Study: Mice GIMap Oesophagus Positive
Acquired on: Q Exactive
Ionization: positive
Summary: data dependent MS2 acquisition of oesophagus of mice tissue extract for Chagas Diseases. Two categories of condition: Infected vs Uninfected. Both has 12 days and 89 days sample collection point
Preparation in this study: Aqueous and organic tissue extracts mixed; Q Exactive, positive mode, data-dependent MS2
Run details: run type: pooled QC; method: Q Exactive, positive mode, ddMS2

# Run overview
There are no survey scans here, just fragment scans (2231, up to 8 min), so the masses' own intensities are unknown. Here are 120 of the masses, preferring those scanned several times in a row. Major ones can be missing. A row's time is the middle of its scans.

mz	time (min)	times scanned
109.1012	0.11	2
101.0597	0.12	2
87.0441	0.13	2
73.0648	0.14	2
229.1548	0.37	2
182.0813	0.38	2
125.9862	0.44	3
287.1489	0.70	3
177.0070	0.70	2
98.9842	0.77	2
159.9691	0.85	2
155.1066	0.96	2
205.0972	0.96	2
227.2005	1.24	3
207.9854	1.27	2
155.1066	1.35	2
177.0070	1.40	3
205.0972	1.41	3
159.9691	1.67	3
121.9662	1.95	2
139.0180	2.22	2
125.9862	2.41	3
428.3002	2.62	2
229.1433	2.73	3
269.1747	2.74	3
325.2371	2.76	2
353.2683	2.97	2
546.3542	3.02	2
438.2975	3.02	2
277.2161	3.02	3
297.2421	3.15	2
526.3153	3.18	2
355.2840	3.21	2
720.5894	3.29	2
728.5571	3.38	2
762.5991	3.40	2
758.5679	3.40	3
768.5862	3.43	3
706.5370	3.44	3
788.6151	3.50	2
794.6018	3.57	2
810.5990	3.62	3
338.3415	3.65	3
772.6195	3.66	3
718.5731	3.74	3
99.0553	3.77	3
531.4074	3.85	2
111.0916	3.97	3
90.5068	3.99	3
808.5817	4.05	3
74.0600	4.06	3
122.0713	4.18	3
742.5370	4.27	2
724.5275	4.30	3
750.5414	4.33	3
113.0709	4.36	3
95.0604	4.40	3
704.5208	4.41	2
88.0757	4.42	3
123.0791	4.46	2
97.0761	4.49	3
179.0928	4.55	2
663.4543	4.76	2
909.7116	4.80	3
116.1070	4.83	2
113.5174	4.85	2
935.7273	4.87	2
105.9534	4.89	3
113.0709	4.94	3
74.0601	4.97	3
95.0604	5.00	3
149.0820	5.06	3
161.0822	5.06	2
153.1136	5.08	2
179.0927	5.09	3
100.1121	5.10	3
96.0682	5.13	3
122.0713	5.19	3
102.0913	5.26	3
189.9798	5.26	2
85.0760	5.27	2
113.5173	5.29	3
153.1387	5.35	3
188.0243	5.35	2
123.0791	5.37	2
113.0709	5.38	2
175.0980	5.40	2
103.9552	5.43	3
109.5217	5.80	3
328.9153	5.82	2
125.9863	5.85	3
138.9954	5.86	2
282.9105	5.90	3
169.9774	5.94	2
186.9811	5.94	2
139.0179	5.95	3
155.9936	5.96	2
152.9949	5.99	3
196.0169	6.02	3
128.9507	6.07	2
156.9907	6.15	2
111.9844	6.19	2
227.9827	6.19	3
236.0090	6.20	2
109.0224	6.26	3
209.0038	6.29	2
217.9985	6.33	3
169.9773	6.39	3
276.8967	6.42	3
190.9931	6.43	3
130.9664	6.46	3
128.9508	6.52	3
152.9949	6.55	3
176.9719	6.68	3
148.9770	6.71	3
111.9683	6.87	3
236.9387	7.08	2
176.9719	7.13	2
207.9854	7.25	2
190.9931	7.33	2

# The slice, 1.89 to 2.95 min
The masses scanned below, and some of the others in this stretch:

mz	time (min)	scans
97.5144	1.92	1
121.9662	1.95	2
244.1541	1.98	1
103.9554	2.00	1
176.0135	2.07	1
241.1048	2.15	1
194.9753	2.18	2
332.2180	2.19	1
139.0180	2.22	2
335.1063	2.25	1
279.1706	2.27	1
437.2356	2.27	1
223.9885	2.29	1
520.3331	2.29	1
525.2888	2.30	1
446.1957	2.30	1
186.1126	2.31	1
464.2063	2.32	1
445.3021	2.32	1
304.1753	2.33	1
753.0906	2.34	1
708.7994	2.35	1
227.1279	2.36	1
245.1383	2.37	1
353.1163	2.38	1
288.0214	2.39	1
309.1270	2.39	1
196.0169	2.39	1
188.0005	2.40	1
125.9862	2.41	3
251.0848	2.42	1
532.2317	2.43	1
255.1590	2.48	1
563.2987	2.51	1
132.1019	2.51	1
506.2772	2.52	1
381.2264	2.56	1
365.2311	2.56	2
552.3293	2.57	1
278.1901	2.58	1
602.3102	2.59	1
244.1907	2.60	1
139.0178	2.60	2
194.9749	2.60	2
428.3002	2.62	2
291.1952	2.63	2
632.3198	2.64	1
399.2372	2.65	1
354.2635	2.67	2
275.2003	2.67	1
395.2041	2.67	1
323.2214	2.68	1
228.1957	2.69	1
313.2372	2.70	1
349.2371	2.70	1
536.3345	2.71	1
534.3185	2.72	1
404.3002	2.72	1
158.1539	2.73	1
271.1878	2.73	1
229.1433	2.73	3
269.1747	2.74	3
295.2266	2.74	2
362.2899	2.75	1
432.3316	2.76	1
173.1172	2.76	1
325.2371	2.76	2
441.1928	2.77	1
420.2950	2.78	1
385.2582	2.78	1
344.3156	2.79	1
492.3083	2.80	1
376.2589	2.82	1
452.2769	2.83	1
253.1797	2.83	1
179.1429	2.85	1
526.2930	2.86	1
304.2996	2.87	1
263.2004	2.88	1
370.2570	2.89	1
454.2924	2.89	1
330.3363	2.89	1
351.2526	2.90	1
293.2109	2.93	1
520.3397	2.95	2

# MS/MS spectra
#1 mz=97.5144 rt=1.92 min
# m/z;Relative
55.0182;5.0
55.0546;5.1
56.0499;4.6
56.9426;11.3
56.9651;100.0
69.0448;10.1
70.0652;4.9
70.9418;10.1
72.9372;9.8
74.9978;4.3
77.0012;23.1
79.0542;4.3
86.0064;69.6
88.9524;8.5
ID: No annotation.

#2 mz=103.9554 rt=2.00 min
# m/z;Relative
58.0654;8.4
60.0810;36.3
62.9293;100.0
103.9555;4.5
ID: Unknown.

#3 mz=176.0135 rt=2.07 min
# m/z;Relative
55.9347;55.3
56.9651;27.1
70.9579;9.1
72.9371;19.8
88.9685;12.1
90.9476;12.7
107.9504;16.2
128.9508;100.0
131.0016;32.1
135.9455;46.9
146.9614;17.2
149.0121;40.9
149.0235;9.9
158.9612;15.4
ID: Reads as inorganic or metal-containing ion.

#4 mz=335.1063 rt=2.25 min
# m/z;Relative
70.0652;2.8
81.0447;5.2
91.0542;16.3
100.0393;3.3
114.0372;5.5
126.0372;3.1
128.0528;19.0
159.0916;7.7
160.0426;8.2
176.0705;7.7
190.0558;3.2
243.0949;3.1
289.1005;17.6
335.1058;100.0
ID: Level 3: C16H18N2O4S | [M+H]+ | Penicillin G or isomer | CC1(C)SC2C(NC(=O)Cc3ccccc3)C(=O)N2C1C(=O)O. Belongs to Organic acids and derivatives > Carboxylic acids and derivatives.
Peak assignments: m/z 335.1058 C16H19N2O4S+ (precursor); m/z 289.1005 C15H17N2O2S+ loss of CH2O2; m/z 243.0949 C14H15N2S+ loss of C2H4O4; m/z 190.0558 C10H10N2S+•; m/z 176.0705 C10H10NO2+; m/z 160.0426 C6H10NO2S+; m/z 159.0916 C10H11N2+; m/z 128.0528 C6H10NS+; m/z 126.0372 C6H8NS+; m/z 114.0372 C5H8NS+; m/z 100.0393 C4H6NO2+; m/z 91.0542 C7H7+; m/z 81.0447 C4H5N2+; m/z 70.0652 C4H8N+

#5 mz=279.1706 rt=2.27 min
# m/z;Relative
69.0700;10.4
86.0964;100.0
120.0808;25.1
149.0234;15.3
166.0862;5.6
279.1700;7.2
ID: Ion C15H23N2O3+, likely [M+H]+ of C15H22N2O3; structure open. Likely class: Carboxylic acids and derivatives.
Peak assignments: m/z 279.1700 C15H23N2O3+ (precursor); m/z 166.0862 C9H12NO2+; m/z 149.0234 C8H5O3+; m/z 120.0808 C8H10N+; m/z 86.0964 C5H12N+; m/z 69.0700 C5H9+
Structure candidates for C15H22N2O3 [M+H]+, most likely first: 17% H-Ile-Phe, CCC(C)C(N)C(=O)NC(Cc1ccccc1)C(=O)O; 6% H-Leu-Phe-OH, CC(C)CC(N)C(=O)NC(Cc1ccccc1)C(=O)O; 77% none of these

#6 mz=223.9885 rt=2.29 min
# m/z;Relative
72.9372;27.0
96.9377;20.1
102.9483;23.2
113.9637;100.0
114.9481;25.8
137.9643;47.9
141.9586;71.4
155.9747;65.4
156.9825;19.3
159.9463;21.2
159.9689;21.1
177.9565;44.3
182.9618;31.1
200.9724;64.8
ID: Reads as inorganic or metal-containing ion.

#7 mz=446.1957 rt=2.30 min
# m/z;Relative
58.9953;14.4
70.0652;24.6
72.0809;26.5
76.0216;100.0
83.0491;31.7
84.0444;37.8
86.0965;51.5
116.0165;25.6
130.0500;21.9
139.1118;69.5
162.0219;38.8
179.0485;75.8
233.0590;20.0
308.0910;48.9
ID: Ion formula probably C19H32N3O7S+. Likely class: Carboxylic acids and derivatives.
Peak assignments: m/z 308.0910 C10H18N3O6S+; m/z 162.0219 C5H8NO3S+; m/z 139.1118 C9H15O+; m/z 130.0500 C5H8NO3+; m/z 116.0165 C4H6NOS+; m/z 86.0965 C5H12N+; m/z 84.0444 C4H6NO+; m/z 83.0491 C5H7O+; m/z 76.0216 C2H6NS+; m/z 72.0809 C4H10N+; m/z 70.0652 C4H8N+; m/z 58.9953 C2H3S+
Structure candidates, most likely first: 15% CCCCCCC=CC(=O)NC(CCC(=O)NC(CS)C(=O)NCC(=O)O)C(=O)O as [M+H]+; 11% CCCCC=CC(CC=O)SCC(NC(=O)CCC(N)C(=O)O)C(=O)NCC(=O)O as [M+H]+; 5% GSHNA, CCCCCC1OC(O)CC1SCC(NC(=O)CCC(N)C(=O)O)C(=O)NCC(=O)O as [M+H-H2O]+; 4% 4-hydroxynonenal glutathione, CCCCCC(O)C(CC=O)SCC(NC(=O)CCC(N)C(=O)O)C(=O)NCC(=O)O as [M+H-H2O]+; 65% none of these

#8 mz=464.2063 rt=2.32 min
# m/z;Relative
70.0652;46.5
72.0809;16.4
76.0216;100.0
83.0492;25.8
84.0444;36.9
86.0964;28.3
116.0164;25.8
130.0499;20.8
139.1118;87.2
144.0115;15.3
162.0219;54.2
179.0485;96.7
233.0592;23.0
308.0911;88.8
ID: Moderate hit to 4-hydroxynonenal glutathione, O=C(CCC(N)C(=O)O)NC(CSC(CC=O)C(O)CCCCC)C(=O)NCC(=O)O; C19H33N3O8S as [M+H]+. The formula is firmer than the structure. Class: Organic acids and derivatives > Carboxylic acids and derivatives.
Peak assignments: m/z 308.0911 C10H18N3O6S+; m/z 162.0219 C5H8NO3S+; m/z 139.1118 C9H15O+; m/z 130.0499 C5H8NO3+; m/z 116.0164 C4H6NOS+; m/z 86.0964 C5H12N+; m/z 84.0444 C4H6NO+; m/z 83.0492 C5H7O+; m/z 76.0216 C2H6NS+

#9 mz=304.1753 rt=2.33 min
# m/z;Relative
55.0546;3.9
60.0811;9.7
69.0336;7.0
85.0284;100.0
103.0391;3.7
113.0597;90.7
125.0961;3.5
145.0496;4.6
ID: CAR 7:1;O2, C14H25NO6, [M+H]+; acylcarnitine by its class-specific fragments.
Peak assignments: m/z 145.0496 C6H9O4+; m/z 113.0597 C6H9O2+; m/z 85.0284 C4H5O2+; m/z 69.0336 C4H5O+; m/z 60.0811 C3H10N+

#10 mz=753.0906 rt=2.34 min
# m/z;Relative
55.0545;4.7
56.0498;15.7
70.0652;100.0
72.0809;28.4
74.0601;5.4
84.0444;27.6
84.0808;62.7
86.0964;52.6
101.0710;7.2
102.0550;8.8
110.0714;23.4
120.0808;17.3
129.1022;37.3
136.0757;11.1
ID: By mass alone: 136.0757 C8H10NO+, 129.1022 C6H13N2O+, 120.0808 C8H10N+, 110.0714 C5H8N3+, 102.0550 C4H8NO2+, 101.0710 C4H9N2O+, 86.0964 C5H12N+, 84.0808 C5H10N+, 84.0444 C4H6NO+, 74.0601 C3H8NO+, 72.0809 C4H10N+, 70.0652 C4H8N+, 56.0498 C3H6N+. Possible markers: 120.0808 (phenylalanine immonium), 110.0714 (histidine immonium), 86.0964 (leucine or isoleucine immonium).

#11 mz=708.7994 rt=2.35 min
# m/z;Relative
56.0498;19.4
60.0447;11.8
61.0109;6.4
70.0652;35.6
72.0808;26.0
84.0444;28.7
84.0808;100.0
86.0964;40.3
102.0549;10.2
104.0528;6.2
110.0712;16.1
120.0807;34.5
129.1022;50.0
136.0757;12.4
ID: By mass alone: 136.0757 C8H10NO+, 129.1022 C6H13N2O+, 120.0807 C8H10N+, 110.0712 C5H8N3+, 102.0549 C4H8NO2+, 86.0964 C5H12N+, 84.0808 C5H10N+, 84.0444 C4H6NO+, 72.0808 C4H10N+, 70.0652 C4H8N+, 60.0447 C2H6NO+, 56.0498 C3H6N+. Possible markers: 120.0807 (phenylalanine immonium), 110.0712 (histidine immonium), 86.0964 (leucine or isoleucine immonium).

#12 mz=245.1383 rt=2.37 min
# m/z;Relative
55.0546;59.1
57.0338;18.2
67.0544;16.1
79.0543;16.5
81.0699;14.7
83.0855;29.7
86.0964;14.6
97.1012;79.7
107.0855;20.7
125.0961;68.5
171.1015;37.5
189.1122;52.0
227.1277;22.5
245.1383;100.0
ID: Ion C12H21O5+; neutral C12H20O5, RDBE 3; structure open.
Peak assignments: m/z 245.1383 C12H21O5+ (precursor); m/z 227.1277 C12H19O4+ loss of H2O; m/z 189.1122 C9H17O4+ loss of C3H4O; m/z 171.1015 C9H15O3+ loss of C3H6O2; m/z 125.0961 C8H13O+; m/z 107.0855 C8H11+; m/z 97.1012 C7H13+; m/z 83.0855 C6H11+; m/z 81.0699 C6H9+; m/z 79.0543 C6H7+; m/z 67.0544 C5H7+; m/z 57.0338 C3H5O+; m/z 55.0546 C4H7+

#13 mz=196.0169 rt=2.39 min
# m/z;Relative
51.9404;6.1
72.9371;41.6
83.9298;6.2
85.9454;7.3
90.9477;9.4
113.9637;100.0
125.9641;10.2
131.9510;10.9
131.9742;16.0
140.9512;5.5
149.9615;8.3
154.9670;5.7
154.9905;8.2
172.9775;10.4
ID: Reads as inorganic or metal-containing ion.

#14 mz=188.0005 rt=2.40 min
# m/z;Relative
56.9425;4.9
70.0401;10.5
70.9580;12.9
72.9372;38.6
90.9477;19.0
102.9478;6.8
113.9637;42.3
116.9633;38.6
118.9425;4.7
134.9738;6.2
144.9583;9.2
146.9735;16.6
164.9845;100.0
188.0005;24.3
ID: Reads as inorganic or metal-containing ion.

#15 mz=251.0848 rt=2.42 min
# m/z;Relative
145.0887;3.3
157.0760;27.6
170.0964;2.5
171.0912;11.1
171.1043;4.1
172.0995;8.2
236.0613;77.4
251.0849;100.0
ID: [M+H]+ of Dansylamide (C12H14N2O2S); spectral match. CN(C)c1cccc2c(S(N)(=O)=O)cccc12. Class: Benzenoids / Naphthalenes.
Peak assignments: m/z 251.0849 C12H15N2O2S+ (precursor); m/z 236.0613 C11H12N2O2S+•; m/z 172.0995 C11H12N2+•; m/z 171.0912 C11H11N2+ loss of CH4O2S; m/z 170.0964 C12H12N+ from *c1cccc2c(N(C)C)cccc12; m/z 157.0760 C10H9N2+ loss of C2H6O2S

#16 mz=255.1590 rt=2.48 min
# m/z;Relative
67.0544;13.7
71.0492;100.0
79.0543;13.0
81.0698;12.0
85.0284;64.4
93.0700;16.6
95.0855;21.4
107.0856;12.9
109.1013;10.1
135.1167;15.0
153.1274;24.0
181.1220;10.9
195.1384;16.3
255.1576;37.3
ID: Ion formula C14H23O4+; adduct and structure open.
Peak assignments: m/z 255.1576 C14H23O4+ (precursor); m/z 195.1384 C12H19O2+ loss of C2H4O2; m/z 181.1220 C11H17O2+ loss of C3H6O2; m/z 153.1274 C10H17O+; m/z 135.1167 C10H15+; m/z 109.1013 C8H13+; m/z 107.0856 C8H11+; m/z 95.0855 C7H11+; m/z 93.0700 C7H9+; m/z 85.0284 C4H5O2+; m/z 81.0698 C6H9+; m/z 79.0543 C6H7+; m/z 71.0492 C4H7O+; m/z 67.0544 C5H7+

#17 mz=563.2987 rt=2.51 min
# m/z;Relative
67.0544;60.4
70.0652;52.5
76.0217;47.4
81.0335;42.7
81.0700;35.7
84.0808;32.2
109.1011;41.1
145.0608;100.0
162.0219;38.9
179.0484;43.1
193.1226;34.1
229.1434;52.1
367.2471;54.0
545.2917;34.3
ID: Ranked ion formulas (unconfirmed): C26H47N2O9S+ 0.66. If right, neutral C26H46N2O9S, [M+H]+. Under C26H47N2O9S+: fragments: 367.2471 C21H35O5+, 229.1434 C12H21O4+, 193.1226 C12H17O2+, 162.0219 C5H8NO3S+, 145.0608 C5H9N2O3+, 109.1011 C8H13+, 84.0808 C5H10N+, 81.0700 C6H9+, 81.0335 C5H5O+, 76.0217 C2H6NS+, 70.0652 C4H8N+, 67.0544 C5H7+.

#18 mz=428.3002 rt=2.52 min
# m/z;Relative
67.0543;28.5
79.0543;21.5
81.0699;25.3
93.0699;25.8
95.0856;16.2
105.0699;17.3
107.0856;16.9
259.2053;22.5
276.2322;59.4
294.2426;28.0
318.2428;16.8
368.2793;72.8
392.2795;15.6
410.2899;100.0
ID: Ion formula C23H42NO6+; adduct and structure open.
Peak assignments: m/z 410.2899 C23H40NO5+ loss of H2O; m/z 392.2795 C23H38NO4+ loss of 2 H2O; m/z 368.2793 C21H38NO4+ loss of C2H4O2; m/z 318.2428 C20H32NO2+; m/z 294.2426 C18H32NO2+; m/z 276.2322 C18H30NO+; m/z 107.0856 C8H11+; m/z 105.0699 C8H9+; m/z 95.0856 C7H11+; m/z 93.0699 C7H9+; m/z 81.0699 C6H9+; m/z 79.0543 C6H7+; m/z 67.0543 C5H7+

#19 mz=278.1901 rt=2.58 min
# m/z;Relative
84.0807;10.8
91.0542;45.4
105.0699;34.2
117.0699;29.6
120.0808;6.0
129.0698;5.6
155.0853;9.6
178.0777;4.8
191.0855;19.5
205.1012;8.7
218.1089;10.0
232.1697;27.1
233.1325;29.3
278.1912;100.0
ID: Amitriptyline, C20H23N, [M+H]+, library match (level 2). SMILES CN(C)CCC=C1c2ccccc2CCc2ccccc21. Belongs to Dibenzocycloheptenes.
Peak assignments: m/z 278.1912 C20H24N+ (precursor); m/z 233.1325 C18H17+ loss of C2H7N; m/z 218.1089 C17H14+•; m/z 205.1012 C16H13+ from *C=C1c2ccccc2CCc2ccccc21; m/z 191.0855 C15H11+ loss of C5H13N; m/z 178.0777 C14H10+•; m/z 155.0853 C12H11+; m/z 129.0698 C10H9+; m/z 117.0699 C9H9+; m/z 105.0699 C8H9+; m/z 91.0542 C7H7+ benzyl/tropylium; m/z 84.0807 C5H10N+

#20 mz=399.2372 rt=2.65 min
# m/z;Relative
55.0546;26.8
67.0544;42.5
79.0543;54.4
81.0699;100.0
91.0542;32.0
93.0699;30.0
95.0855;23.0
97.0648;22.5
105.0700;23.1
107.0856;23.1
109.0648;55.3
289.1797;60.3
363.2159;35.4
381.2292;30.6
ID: Ion formula C21H35O7+; adduct and structure open.
Peak assignments: m/z 363.2159 C21H31O5+ loss of 2 H2O; m/z 289.1797 C18H25O3+; m/z 109.0648 C7H9O+; m/z 107.0856 C8H11+; m/z 105.0700 C8H9+; m/z 97.0648 C6H9O+; m/z 95.0855 C7H11+; m/z 93.0699 C7H9+; m/z 91.0542 C7H7+; m/z 81.0699 C6H9+; m/z 79.0543 C6H7+; m/z 67.0544 C5H7+; m/z 55.0546 C4H7+

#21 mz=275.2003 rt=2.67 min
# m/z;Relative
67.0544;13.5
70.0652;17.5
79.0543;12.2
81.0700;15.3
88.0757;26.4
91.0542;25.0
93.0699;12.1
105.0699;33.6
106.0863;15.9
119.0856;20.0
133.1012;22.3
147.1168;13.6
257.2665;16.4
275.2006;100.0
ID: By mass alone: 147.1168 C11H15+, 133.1012 C10H13+, 119.0856 C9H11+, 105.0699 C8H9+, 93.0699 C7H9+, 91.0542 C7H7+, 81.0700 C6H9+, 79.0543 C6H7+, 70.0652 C4H8N+, 67.0544 C5H7+. Possible markers: 91.0542 (benzyl or tropylium), 70.0652 (proline immonium).

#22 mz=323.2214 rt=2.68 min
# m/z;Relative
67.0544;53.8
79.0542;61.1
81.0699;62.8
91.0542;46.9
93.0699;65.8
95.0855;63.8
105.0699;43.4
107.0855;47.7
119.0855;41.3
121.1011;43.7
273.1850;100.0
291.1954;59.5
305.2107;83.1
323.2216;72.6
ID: Ion formula C19H31O4+; adduct and structure open.
Peak assignments: m/z 323.2216 C19H31O4+ (precursor); m/z 305.2107 C19H29O3+ loss of H2O; m/z 291.1954 C18H27O3+ loss of CH4O; m/z 273.1850 C18H25O2+; m/z 121.1011 C9H13+; m/z 119.0855 C9H11+; m/z 107.0855 C8H11+; m/z 105.0699 C8H9+; m/z 95.0855 C7H11+; m/z 93.0699 C7H9+; m/z 91.0542 C7H7+; m/z 81.0699 C6H9+; m/z 79.0542 C6H7+; m/z 67.0544 C5H7+

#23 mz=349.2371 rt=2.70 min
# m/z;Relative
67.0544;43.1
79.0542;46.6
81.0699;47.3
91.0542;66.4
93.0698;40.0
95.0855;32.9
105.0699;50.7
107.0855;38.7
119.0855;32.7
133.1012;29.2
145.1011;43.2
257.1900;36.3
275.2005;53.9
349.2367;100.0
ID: Ion formula C21H33O4+; adduct and structure open.
Peak assignments: m/z 349.2367 C21H33O4+ (precursor); m/z 275.2005 C18H27O2+ loss of C3H6O2; m/z 257.1900 C18H25O+ loss of C3H8O3; m/z 145.1011 C11H13+; m/z 133.1012 C10H13+; m/z 119.0855 C9H11+; m/z 107.0855 C8H11+; m/z 105.0699 C8H9+; m/z 95.0855 C7H11+; m/z 93.0698 C7H9+; m/z 91.0542 C7H7+; m/z 81.0699 C6H9+; m/z 79.0542 C6H7+; m/z 67.0544 C5H7+
Structure candidates for C21H34O5 [M+H-H2O]+, most likely first: 38% CCC=CCC1C(=O)C=CC1CCCCCCCC(=O)OCC(O)CO; 62% none of these

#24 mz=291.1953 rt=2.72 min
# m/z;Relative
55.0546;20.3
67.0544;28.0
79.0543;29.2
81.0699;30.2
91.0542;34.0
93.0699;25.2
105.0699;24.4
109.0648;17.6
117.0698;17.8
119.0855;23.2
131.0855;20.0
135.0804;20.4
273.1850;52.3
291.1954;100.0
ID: Ion formula C18H27O3+; adduct and structure open. May be an in-source fragment.
Peak assignments: m/z 291.1954 C18H27O3+ (precursor); m/z 273.1850 C18H25O2+ loss of H2O; m/z 135.0804 C9H11O+; m/z 131.0855 C10H11+; m/z 119.0855 C9H11+; m/z 117.0698 C9H9+; m/z 109.0648 C7H9O+; m/z 105.0699 C8H9+; m/z 93.0699 C7H9+; m/z 91.0542 C7H7+; m/z 81.0699 C6H9+; m/z 79.0543 C6H7+; m/z 67.0544 C5H7+; m/z 55.0546 C4H7+

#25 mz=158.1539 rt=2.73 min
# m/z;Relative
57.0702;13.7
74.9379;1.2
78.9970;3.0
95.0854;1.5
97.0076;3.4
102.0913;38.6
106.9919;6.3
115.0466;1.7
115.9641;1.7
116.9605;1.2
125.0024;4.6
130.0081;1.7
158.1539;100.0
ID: Ion formula C9H20NO+; adduct and structure open. A better scan would help confirm this.
Peak assignments: m/z 158.1539 C9H20NO+ (precursor); m/z 102.0913 C5H12NO+ loss of C4H8; m/z 57.0702 C4H9+

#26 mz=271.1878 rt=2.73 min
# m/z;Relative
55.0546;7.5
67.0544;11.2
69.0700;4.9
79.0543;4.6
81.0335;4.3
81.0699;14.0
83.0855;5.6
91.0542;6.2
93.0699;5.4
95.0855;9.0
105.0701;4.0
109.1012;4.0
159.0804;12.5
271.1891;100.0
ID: Ion C13H28NaO4+, likely [M+Na]+ of C13H28O4; structure open. Likely class: Organooxygen compounds. This ion alone may not settle the call.
Peak assignments: m/z 271.1891 C13H28NaO4+ (precursor); m/z 109.1012 C8H13+; m/z 105.0701 C8H9+; m/z 95.0855 C7H11+; m/z 93.0699 C7H9+; m/z 91.0542 C7H7+; m/z 83.0855 C6H11+; m/z 81.0699 C6H9+; m/z 81.0335 C5H5O+; m/z 79.0543 C6H7+; m/z 69.0700 C5H9+; m/z 67.0544 C5H7+; m/z 55.0546 C4H7+

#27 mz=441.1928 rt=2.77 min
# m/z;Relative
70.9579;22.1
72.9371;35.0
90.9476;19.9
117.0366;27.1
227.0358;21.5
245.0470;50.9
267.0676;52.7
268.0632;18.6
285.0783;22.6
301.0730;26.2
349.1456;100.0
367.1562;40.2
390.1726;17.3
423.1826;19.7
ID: Reads as iron adduct ion (FeC16H38N4O4Cl+).

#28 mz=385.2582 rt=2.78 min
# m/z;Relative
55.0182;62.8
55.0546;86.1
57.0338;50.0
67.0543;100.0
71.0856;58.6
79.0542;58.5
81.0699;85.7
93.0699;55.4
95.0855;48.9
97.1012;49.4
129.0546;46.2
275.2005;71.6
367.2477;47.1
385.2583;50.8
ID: Ion formula C21H37O6+; adduct and structure open.
Peak assignments: m/z 385.2583 C21H37O6+ (precursor); m/z 367.2477 C21H35O5+ loss of H2O; m/z 275.2005 C18H27O2+; m/z 129.0546 C6H9O3+; m/z 97.1012 C7H13+; m/z 95.0855 C7H11+; m/z 93.0699 C7H9+; m/z 81.0699 C6H9+; m/z 79.0542 C6H7+; m/z 71.0856 C5H11+; m/z 67.0543 C5H7+; m/z 57.0338 C3H5O+; m/z 55.0546 C4H7+; m/z 55.0182 C3H3O+

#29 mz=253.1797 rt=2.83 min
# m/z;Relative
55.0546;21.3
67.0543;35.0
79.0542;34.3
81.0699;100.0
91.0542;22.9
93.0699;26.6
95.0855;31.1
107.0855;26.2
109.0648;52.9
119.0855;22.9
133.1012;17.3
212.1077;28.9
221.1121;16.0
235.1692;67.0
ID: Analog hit: FA 18:3;O | [M+H]+ | delta -42.0470 | -C3H6. So [M+H]+ of C15H24O3. The link is tentative.
Peak assignments: m/z 235.1692 C15H23O2+ loss of H2O; m/z 133.1012 C10H13+; m/z 119.0855 C9H11+; m/z 109.0648 C7H9O+; m/z 107.0855 C8H11+; m/z 95.0855 C7H11+; m/z 93.0699 C7H9+; m/z 91.0542 C7H7+; m/z 81.0699 C6H9+; m/z 79.0542 C6H7+; m/z 67.0543 C5H7+; m/z 55.0546 C4H7+

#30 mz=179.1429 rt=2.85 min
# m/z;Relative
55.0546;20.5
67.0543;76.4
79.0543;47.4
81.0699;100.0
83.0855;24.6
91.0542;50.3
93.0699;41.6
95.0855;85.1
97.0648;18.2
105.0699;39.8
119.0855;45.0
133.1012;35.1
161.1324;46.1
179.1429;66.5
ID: Ion formula C12H19O+; adduct and structure open.
Peak assignments: m/z 179.1429 C12H19O+ (precursor); m/z 161.1324 C12H17+ loss of H2O; m/z 133.1012 C10H13+ loss of C2H6O; m/z 119.0855 C9H11+ loss of C3H8O; m/z 105.0699 C8H9+ loss of C4H10O; m/z 97.0648 C6H9O+ loss of C6H10; m/z 95.0855 C7H11+ loss of C5H8O; m/z 93.0699 C7H9+ loss of C5H10O; m/z 91.0542 C7H7+ loss of C5H12O; m/z 83.0855 C6H11+ loss of C6H8O; m/z 81.0699 C6H9+ loss of C6H10O; m/z 79.0543 C6H7+; m/z 67.0543 C5H7+; m/z 55.0546 C4H7+

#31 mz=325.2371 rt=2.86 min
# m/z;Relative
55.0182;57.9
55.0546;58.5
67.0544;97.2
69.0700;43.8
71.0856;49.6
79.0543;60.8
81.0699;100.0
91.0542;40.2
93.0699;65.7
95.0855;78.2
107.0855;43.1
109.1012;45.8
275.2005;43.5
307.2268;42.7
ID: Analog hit: Sterebin A | CC(=O)C=CC1C(C)(O)C(O)C(O)C2C(C)(C)CCCC21C | [M+H]+ | delta +14.0157 | +CH2. That gives C19H32O4 ([M+H]+). The link is tentative.
Peak assignments: m/z 109.1012 C8H13+; m/z 107.0855 C8H11+; m/z 95.0855 C7H11+; m/z 93.0699 C7H9+; m/z 91.0542 C7H7+; m/z 81.0699 C6H9+; m/z 79.0543 C6H7+; m/z 71.0856 C5H11+; m/z 69.0700 C5H9+; m/z 67.0544 C5H7+; m/z 55.0546 C4H7+; m/z 55.0182 C3H3O+

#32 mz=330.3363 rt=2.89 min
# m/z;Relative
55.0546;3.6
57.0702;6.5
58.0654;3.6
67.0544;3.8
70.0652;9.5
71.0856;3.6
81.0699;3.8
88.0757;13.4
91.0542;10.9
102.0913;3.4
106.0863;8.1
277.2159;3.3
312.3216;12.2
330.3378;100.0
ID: By mass alone: 106.0863 C4H12NO2+, 102.0913 C5H12NO+, 91.0542 C7H7+, 88.0757 C4H10NO+, 81.0699 C6H9+, 71.0856 C5H11+, 70.0652 C4H8N+, 67.0544 C5H7+, 58.0654 C3H8N+, 57.0702 C4H9+, 55.0546 C4H7+. Possible markers: 91.0542 (benzyl or tropylium), 70.0652 (proline immonium).

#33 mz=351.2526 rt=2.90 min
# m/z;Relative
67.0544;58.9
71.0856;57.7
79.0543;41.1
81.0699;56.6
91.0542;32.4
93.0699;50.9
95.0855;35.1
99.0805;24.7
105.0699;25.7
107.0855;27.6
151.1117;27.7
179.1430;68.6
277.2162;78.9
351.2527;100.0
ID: Ion formula C21H35O4+; adduct and structure open.
Peak assignments: m/z 351.2527 C21H35O4+ (precursor); m/z 277.2162 C18H29O2+ loss of C3H6O2; m/z 179.1430 C12H19O+; m/z 151.1117 C10H15O+; m/z 107.0855 C8H11+; m/z 105.0699 C8H9+; m/z 99.0805 C6H11O+; m/z 95.0855 C7H11+; m/z 93.0699 C7H9+; m/z 91.0542 C7H7+; m/z 81.0699 C6H9+; m/z 79.0543 C6H7+; m/z 71.0856 C5H11+; m/z 67.0544 C5H7+

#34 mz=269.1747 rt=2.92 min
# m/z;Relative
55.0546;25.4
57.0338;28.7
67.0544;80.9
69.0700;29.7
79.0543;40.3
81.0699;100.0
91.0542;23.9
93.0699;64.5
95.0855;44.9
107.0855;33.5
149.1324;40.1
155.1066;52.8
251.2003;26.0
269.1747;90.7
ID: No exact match. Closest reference: Dodecanedioic acid, O=C(O)CCCCCCCCCCC(=O)O ([M+H-H2O]+ 213.1485), shifted by +56.0262 (+C3H4O). Ion formula C15H25O4+. Treat the relationship as a lead only.
Peak assignments: m/z 269.1747 C15H25O4+ (precursor); m/z 155.1066 C9H15O2+; m/z 149.1324 C11H17+; m/z 107.0855 C8H11+; m/z 95.0855 C7H11+; m/z 93.0699 C7H9+; m/z 91.0542 C7H7+; m/z 81.0699 C6H9+; m/z 79.0543 C6H7+; m/z 69.0700 C5H9+; m/z 67.0544 C5H7+; m/z 57.0338 C3H5O+; m/z 55.0546 C4H7+

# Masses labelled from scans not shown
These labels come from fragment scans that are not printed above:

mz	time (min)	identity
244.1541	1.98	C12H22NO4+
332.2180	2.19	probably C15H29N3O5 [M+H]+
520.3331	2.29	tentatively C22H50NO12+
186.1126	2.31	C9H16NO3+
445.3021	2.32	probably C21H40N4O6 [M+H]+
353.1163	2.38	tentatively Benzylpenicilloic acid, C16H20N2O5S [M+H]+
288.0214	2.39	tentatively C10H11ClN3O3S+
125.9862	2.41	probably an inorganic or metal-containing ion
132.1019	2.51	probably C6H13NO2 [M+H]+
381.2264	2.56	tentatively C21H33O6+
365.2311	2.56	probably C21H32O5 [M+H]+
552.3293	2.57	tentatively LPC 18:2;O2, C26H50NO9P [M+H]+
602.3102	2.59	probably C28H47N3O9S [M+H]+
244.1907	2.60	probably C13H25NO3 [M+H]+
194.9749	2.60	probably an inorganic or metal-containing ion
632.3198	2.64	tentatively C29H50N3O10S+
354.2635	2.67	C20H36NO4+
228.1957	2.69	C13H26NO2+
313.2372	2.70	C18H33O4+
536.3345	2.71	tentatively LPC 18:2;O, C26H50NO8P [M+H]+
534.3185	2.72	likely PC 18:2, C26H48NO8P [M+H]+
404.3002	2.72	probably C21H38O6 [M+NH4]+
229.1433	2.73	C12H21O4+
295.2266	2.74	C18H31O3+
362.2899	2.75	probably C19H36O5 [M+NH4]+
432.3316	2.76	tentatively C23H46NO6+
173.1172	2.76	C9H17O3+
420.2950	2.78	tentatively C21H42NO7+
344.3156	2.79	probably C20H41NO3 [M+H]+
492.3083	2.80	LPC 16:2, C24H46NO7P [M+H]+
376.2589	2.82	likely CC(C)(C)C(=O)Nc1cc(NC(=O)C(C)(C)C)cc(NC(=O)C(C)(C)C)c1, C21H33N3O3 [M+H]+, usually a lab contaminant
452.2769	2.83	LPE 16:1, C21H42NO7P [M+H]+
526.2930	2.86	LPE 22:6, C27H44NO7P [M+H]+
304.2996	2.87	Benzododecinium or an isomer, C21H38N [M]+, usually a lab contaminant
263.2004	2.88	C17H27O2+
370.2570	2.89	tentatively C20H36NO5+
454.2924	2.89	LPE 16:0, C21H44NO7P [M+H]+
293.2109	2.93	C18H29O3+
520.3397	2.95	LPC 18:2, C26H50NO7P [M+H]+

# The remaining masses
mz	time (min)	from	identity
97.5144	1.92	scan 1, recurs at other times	unknown (perhaps background, or a peak's tail)
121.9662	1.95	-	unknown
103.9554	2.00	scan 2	unknown
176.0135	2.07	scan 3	probably an inorganic or metal-containing ion
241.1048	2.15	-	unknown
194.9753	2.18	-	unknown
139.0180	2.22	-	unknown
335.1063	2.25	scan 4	tentatively Penicillin G or an isomer, C16H18N2O4S [M+H]+
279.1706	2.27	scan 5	probably C15H22N2O3 [M+H]+
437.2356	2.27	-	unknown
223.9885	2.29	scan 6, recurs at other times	probably an inorganic or metal-containing ion (perhaps background, or a peak's tail)
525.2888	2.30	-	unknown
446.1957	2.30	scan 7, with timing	probably [M+H-H2O]+ of the molecule that gives 464.2063 (tentatively 4-hydroxynonenal glutathione or an isomer)
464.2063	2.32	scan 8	tentatively 4-hydroxynonenal glutathione or an isomer, C19H33N3O8S [M+H]+
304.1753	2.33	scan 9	CAR 7:1;O2, C14H25NO6 [M+H]+
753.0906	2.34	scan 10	unknown
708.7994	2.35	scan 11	unknown
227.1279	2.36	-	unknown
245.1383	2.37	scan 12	C12H21O5+
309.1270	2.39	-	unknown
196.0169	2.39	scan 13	probably an inorganic or metal-containing ion
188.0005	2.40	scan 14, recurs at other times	probably an inorganic or metal-containing ion (perhaps background, or a peak's tail)
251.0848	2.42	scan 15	putatively Dansylamide, C12H14N2O2S [M+H]+
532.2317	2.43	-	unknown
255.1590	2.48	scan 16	C14H23O4+
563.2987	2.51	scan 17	unknown
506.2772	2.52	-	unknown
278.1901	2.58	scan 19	putatively Amitriptyline, C20H23N [M+H]+
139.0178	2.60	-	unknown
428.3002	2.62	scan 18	C23H42NO6+
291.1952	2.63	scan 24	C18H27O3+
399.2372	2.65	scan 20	C21H35O7+
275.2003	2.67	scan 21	unknown
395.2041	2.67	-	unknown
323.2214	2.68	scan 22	C19H31O4+
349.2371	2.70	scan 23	C21H33O4+
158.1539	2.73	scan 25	probably C9H20NO+
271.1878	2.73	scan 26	probably C13H28O4 [M+Na]+
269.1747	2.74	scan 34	C15H25O4+
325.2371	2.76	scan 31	probably C19H32O4 [M+H]+
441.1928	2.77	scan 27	probably an iron adduct ion
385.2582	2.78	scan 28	C21H37O6+
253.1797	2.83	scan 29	probably C15H24O3 [M+H]+
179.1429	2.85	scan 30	C12H19O+
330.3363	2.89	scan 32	unknown
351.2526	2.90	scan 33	C21H35O4+

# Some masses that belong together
- At 2.32 min, 2 masses probably come from one molecule, tentatively 4-hydroxynonenal glutathione or an isomer (C19H33N3O8S): 464.2063 [M+H]+ and 446.1957 [M+H-H2O]+.